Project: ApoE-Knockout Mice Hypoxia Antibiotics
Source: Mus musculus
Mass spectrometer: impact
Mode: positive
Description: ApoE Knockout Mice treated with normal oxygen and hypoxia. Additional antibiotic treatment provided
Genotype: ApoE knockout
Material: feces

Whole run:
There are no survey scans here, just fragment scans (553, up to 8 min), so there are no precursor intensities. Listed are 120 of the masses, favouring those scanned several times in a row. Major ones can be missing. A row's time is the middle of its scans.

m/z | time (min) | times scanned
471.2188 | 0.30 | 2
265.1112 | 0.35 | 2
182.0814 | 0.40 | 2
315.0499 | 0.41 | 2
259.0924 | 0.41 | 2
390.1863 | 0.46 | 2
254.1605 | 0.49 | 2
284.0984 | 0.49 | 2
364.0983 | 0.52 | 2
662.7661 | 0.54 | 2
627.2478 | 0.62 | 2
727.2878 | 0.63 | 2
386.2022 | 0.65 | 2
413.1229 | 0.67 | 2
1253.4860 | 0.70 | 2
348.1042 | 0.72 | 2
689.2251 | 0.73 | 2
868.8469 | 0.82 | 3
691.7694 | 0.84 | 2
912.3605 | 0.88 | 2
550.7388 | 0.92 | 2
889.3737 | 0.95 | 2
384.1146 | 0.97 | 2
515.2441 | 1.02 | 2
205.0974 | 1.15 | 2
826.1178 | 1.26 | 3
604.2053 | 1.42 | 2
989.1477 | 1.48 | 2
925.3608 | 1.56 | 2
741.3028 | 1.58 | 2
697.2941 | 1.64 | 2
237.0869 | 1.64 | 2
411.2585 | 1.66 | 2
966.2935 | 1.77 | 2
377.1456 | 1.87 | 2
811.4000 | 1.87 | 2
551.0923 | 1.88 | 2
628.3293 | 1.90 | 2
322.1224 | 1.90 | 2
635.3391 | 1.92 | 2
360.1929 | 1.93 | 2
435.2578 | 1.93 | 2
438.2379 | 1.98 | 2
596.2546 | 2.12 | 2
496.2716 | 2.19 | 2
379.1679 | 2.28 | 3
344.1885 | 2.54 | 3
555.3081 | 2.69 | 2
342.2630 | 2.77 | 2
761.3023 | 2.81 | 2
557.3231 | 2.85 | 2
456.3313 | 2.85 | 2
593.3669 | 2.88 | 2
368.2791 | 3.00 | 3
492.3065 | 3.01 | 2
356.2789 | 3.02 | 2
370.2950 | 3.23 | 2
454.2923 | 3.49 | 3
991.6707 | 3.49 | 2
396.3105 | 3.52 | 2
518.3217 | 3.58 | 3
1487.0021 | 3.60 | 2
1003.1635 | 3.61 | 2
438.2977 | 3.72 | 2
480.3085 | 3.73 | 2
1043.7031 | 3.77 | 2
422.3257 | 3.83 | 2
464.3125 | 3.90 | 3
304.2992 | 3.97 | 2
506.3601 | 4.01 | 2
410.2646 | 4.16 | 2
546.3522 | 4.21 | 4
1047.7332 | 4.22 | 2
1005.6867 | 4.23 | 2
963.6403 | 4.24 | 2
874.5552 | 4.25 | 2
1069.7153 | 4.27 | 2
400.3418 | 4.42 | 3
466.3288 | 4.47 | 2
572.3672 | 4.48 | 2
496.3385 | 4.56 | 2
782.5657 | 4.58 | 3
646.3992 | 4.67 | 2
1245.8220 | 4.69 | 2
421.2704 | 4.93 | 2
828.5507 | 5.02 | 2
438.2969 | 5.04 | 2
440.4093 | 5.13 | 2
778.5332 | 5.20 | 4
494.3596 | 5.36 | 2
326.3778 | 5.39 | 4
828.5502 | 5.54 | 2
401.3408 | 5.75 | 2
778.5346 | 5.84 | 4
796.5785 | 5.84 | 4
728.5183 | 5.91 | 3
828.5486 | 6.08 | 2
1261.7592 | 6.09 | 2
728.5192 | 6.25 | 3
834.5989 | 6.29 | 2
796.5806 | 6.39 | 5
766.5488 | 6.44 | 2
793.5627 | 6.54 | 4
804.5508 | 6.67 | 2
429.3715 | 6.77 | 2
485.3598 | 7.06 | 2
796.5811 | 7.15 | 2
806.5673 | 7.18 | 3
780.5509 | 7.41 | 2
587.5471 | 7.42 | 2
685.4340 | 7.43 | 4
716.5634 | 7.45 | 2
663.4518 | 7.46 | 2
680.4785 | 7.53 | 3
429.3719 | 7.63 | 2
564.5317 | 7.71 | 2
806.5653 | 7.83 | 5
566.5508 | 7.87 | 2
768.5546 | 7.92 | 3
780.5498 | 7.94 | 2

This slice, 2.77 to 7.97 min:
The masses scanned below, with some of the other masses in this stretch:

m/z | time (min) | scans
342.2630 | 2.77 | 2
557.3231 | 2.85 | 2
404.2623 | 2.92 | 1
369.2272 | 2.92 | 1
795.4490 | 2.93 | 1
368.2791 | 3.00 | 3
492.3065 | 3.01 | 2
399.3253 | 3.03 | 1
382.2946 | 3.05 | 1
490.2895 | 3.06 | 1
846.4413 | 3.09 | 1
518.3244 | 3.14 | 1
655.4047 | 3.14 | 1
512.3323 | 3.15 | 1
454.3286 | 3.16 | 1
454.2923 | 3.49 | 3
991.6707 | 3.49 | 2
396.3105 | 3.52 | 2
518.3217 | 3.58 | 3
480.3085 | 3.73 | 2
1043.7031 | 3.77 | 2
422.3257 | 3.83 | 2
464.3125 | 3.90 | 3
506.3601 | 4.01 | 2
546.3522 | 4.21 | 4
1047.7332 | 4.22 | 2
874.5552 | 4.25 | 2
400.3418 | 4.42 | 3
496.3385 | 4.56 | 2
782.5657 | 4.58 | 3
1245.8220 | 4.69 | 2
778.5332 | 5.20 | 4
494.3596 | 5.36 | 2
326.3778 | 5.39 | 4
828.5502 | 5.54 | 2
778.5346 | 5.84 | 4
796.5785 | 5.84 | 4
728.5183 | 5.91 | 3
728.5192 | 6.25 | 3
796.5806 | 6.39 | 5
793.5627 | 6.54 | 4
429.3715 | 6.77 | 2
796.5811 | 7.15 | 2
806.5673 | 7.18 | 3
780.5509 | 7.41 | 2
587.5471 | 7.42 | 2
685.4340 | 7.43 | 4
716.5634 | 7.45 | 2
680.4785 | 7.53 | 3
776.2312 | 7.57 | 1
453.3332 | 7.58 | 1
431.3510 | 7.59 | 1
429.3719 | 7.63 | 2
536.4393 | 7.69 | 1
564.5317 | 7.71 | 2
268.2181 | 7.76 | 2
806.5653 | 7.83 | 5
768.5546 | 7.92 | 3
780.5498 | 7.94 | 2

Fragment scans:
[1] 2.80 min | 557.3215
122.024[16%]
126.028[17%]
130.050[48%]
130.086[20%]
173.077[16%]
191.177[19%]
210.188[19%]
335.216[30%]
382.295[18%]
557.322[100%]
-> By mass alone: 130.086 C6H12NO2+, 130.050 C5H8NO3+.

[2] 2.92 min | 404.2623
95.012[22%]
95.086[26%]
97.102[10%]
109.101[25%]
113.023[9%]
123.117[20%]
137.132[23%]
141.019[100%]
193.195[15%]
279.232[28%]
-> Ion C20H38NO7+, likely [M+NH4]+ of C20H34O7; structure open. A better scan would help confirm this.
Possible structures for C20H34O7 [M+NH4]+ (probability): CCCCCCCCCCCCCC(=O)OCC(O)C1OC(=O)C(O)=C1O (0.09); CCCCCCCCCCCCCC(=O)OCC(O)C1OC(=O)C(O)C1=O (0.04); CCCCCCCCCCCCOC1=C(O)C(C(O)COC(C)=O)OC1=O (0.04); not listed (0.83)
Assigned peaks: m/z 95.012 C5H3O2+; m/z 95.086 C7H11+; m/z 109.101 C8H13+; m/z 113.023 C5H5O3+; m/z 123.117 C9H15+; m/z 137.132 C10H17+; m/z 141.019 C6H5O4+; m/z 193.195 C14H25+; m/z 279.232 C18H31O2+

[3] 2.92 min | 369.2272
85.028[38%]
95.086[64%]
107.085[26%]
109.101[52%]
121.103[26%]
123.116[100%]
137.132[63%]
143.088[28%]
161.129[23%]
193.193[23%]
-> Best ion formula, uncertain: C20H33O6+. A better scan would help confirm this.
Assigned peaks: m/z 85.028 C4H5O2+; m/z 95.086 C7H11+; m/z 107.085 C8H11+; m/z 109.101 C8H13+; m/z 123.116 C9H15+; m/z 137.132 C10H17+

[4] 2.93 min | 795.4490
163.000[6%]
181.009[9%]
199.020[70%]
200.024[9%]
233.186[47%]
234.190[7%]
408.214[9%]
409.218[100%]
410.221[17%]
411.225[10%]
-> Comes out with scan 2, and the two masses fit one molecule, C20H34O7, as [M+NH4]+ there and [2M+Na]+ here. That would make the ion C40H68NaO14+.
Assigned peaks: m/z 163.000 C6H4NaO4+; m/z 233.186 C14H26NaO+; m/z 409.218 C20H34NaO7+

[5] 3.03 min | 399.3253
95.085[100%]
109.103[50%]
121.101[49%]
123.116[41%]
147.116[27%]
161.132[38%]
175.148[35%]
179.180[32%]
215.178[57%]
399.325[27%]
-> Best ion formula, uncertain: C27H43O2+.

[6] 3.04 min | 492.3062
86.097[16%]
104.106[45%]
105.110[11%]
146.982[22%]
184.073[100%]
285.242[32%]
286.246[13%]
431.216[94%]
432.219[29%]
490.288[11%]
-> A weak lead: LPC 16:2, C24H46NO7P, [M+H]+.

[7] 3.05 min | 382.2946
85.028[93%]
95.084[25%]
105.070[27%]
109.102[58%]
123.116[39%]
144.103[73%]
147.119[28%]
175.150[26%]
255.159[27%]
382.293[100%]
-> Best ion formula, uncertain: C22H40NO4+. A better scan would help confirm this.

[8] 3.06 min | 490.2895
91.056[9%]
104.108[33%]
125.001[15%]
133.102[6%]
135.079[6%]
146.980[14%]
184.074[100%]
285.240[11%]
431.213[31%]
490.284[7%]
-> Ion formula C22H46NNaO7P+; adduct and structure open.

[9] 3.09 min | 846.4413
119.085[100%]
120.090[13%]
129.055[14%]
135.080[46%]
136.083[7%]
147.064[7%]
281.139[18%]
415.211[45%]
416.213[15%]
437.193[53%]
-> Best ion formula, uncertain: C48H64NO12+. Another ion of the same compound would help confirm this.
Assigned peaks: m/z 119.085 C9H11+; m/z 129.055 C6H9O3+; m/z 135.080 C9H11O+; m/z 281.139 C15H21O5+; m/z 415.211 C24H31O6+; m/z 437.193 C26H29O6+

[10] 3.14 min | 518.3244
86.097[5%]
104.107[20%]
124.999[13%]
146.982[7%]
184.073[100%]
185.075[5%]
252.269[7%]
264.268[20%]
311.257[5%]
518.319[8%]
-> A weak lead: LPC 18:3, C26H48NO7P, [M+H]+.
Assigned peaks: m/z 86.097 C5H12N+; m/z 104.107 C5H14NO+; m/z 124.999 C2H6O4P+; m/z 184.073 C5H15NO4P+; m/z 252.269 C17H34N+; m/z 264.268 C18H34N+; m/z 311.257 C19H35O3+; m/z 518.319 C26H49NO7P+ (precursor)

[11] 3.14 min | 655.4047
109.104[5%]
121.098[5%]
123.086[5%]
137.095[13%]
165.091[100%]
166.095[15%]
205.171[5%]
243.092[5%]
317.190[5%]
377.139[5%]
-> Best ion formula, uncertain: C35H59O11+.
Assigned peaks: m/z 137.095 C9H13O+; m/z 165.091 C10H13O2+; m/z 317.190 C23H25O+

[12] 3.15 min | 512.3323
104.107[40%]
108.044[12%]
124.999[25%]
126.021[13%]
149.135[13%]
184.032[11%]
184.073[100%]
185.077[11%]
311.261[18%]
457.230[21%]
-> Best ion formula, uncertain: C24H51NO8P+.
Assigned peaks: m/z 104.107 C5H14NO+; m/z 108.044 C6H6NO+; m/z 124.999 C2H6O4P+; m/z 184.073 C5H15NO4P+; m/z 311.261 C22H33N+•

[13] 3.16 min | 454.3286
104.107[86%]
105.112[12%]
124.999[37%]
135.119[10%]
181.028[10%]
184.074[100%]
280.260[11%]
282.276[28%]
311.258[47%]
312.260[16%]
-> A weak lead: LPE O-17:0, C22H48NO6P, [M+H]+.
Assigned peaks: m/z 104.107 C5H14NO+; m/z 124.999 C2H6O4P+; m/z 184.074 C5H15NO4P+; m/z 311.258 C19H35O3+

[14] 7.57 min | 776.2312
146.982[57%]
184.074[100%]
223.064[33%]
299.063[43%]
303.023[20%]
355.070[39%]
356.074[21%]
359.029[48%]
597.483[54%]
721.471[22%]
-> Reads as siloxane background ion. A better scan would help confirm this.

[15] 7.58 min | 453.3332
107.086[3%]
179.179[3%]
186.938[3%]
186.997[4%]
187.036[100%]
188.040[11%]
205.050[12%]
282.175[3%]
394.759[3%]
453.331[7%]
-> Best ion formula, uncertain: C28H46NaO3+.
Possible structures for C28H46O3 [M+Na]+ (probability): Cc1c(O)cc2c(c1C=O)OC(C)(CCCC(C)CCCC(C)CCCC(C)C)CC2 (0.11); Cc1cc(O)c(C=O)c2c1OC(C)(CCCC(C)CCCC(C)CCCC(C)C)CC2 (0.10); CC(=O)c1c(O)ccc2c1OC(C)(CCCC(C)CCCC(C)CCCC(C)C)CC2 (0.06); CC(=O)c1cc2c(cc1O)OC(C)(CCCC(C)CCCC(C)CCCC(C)C)CC2 (0.04); not listed (0.69)
Assigned peaks: m/z 187.036 C9H8NaO3+; m/z 453.331 C28H46NaO3+ (precursor)

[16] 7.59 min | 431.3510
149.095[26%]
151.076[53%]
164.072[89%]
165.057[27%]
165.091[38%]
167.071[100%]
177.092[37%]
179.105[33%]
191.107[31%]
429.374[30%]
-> Best ion formula, uncertain: C28H47O3+.

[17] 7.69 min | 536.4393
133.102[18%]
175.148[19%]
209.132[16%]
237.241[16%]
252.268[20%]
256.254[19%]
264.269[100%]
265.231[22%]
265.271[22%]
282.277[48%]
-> Not annotated.

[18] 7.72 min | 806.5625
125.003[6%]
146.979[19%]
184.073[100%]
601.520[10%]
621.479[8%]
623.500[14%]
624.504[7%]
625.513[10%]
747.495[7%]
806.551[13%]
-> Best ion formula, uncertain: C44H82NNaO8P+. A better scan would help confirm this.
Assigned peaks: m/z 601.520 C39H69O4+; m/z 747.495 C41H73NaO8P+ (C3H9N lost)

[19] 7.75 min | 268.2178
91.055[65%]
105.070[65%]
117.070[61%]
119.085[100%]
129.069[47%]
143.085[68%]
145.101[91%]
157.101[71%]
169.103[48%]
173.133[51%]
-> Unassigned.

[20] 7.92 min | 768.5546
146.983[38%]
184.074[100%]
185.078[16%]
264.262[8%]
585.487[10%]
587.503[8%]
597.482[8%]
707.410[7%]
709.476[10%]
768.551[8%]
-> Best ion formula, uncertain: C43H79NO8P+. Class: Glycerophospholipids.
Assigned peaks: m/z 184.074 C5H15NO4P+; m/z 585.487 C38H65O4+; m/z 587.503 C38H67O4+; m/z 597.482 C32H70O7P+; m/z 709.476 C40H70O8P+ (C3H9N lost); m/z 768.551 C43H79NO8P+ (precursor)

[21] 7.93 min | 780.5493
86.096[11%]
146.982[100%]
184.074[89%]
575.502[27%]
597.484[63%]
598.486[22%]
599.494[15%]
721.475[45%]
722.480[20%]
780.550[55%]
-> A weak lead: PC 34:2, C42H80NO8P, [M+Na]+.
Assigned peaks: m/z 86.096 C5H12N+; m/z 146.982 C2H5NaO4P+; m/z 721.475 C39H71NaO8P+ (C3H9N lost); m/z 780.550 C42H80NNaO8P+ (precursor)

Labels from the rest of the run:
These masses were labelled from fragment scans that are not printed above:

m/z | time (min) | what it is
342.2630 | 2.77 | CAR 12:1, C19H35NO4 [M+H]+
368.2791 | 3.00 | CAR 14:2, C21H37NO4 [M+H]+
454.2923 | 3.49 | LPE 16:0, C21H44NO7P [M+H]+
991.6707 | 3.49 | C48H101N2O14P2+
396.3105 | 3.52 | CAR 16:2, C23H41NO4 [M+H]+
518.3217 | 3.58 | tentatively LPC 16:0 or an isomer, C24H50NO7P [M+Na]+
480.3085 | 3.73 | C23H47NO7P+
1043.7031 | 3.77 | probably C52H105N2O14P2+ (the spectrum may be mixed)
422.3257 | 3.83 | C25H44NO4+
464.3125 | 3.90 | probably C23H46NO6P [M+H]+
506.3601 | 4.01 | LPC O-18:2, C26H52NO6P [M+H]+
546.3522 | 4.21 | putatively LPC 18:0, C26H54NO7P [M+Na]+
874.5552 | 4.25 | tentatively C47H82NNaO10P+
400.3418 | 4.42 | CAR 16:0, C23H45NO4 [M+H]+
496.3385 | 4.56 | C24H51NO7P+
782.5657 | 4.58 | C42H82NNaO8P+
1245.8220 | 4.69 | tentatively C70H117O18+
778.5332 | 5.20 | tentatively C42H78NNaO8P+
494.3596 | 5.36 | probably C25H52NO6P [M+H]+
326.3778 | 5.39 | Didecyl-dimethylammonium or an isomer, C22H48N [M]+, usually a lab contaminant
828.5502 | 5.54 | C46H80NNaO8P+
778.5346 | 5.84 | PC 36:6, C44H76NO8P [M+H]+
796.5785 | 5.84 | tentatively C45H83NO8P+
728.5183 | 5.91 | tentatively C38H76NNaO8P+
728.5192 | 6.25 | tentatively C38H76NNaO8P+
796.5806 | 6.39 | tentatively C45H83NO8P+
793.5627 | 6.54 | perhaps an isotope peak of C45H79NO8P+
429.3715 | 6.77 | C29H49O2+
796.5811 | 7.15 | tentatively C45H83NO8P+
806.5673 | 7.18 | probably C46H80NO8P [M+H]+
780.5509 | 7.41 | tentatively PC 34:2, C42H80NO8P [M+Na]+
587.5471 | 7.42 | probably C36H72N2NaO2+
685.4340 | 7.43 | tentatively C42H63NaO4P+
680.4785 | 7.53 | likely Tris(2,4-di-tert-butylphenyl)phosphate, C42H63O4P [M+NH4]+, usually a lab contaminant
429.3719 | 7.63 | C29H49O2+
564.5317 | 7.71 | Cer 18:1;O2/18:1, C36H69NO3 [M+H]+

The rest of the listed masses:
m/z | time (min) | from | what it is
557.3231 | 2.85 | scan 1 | unassigned
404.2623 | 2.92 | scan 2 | probably C20H34O7 [M+NH4]+
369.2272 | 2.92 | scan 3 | tentatively C20H33O6+
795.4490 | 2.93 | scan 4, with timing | probably [2M+Na]+ of the molecule that gives 404.2623 (C20H34O7)
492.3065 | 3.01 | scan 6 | tentatively LPC 16:2, C24H46NO7P [M+H]+
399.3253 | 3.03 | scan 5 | tentatively C27H43O2+
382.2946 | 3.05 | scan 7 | tentatively C22H40NO4+
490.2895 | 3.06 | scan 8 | probably C22H46NNaO7P+
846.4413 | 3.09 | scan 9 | tentatively C48H64NO12+
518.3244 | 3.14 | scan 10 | tentatively LPC 18:3, C26H48NO7P [M+H]+
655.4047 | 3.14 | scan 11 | tentatively C35H59O11+
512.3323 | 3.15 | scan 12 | tentatively C24H51NO8P+
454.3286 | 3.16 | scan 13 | tentatively LPE O-17:0, C22H48NO6P [M+H]+
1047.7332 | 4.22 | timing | probably [2M+H]+ of the molecule that gives 546.3522 (putatively LPC 18:0)
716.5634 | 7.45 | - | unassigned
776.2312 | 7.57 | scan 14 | probably a siloxane background ion
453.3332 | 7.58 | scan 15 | tentatively C28H46NaO3+
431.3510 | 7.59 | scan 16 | tentatively C28H47O3+
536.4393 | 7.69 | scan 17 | unassigned
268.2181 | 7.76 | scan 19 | unassigned
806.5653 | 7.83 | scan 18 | tentatively C44H82NNaO8P+
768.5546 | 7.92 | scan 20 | tentatively C43H79NO8P+
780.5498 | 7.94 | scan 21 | tentatively PC 34:2, C42H80NO8P [M+Na]+

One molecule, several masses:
- At 2.92 min, 2 masses probably come from one molecule, C20H34O7: 404.2623 [M+NH4]+ and 795.4490 [2M+Na]+.
- At 4.21 min, 2 masses probably come from one molecule, putatively LPC 18:0 (C26H54NO7P): 546.3522 [M+Na]+ and 1047.7332 [2M+H]+.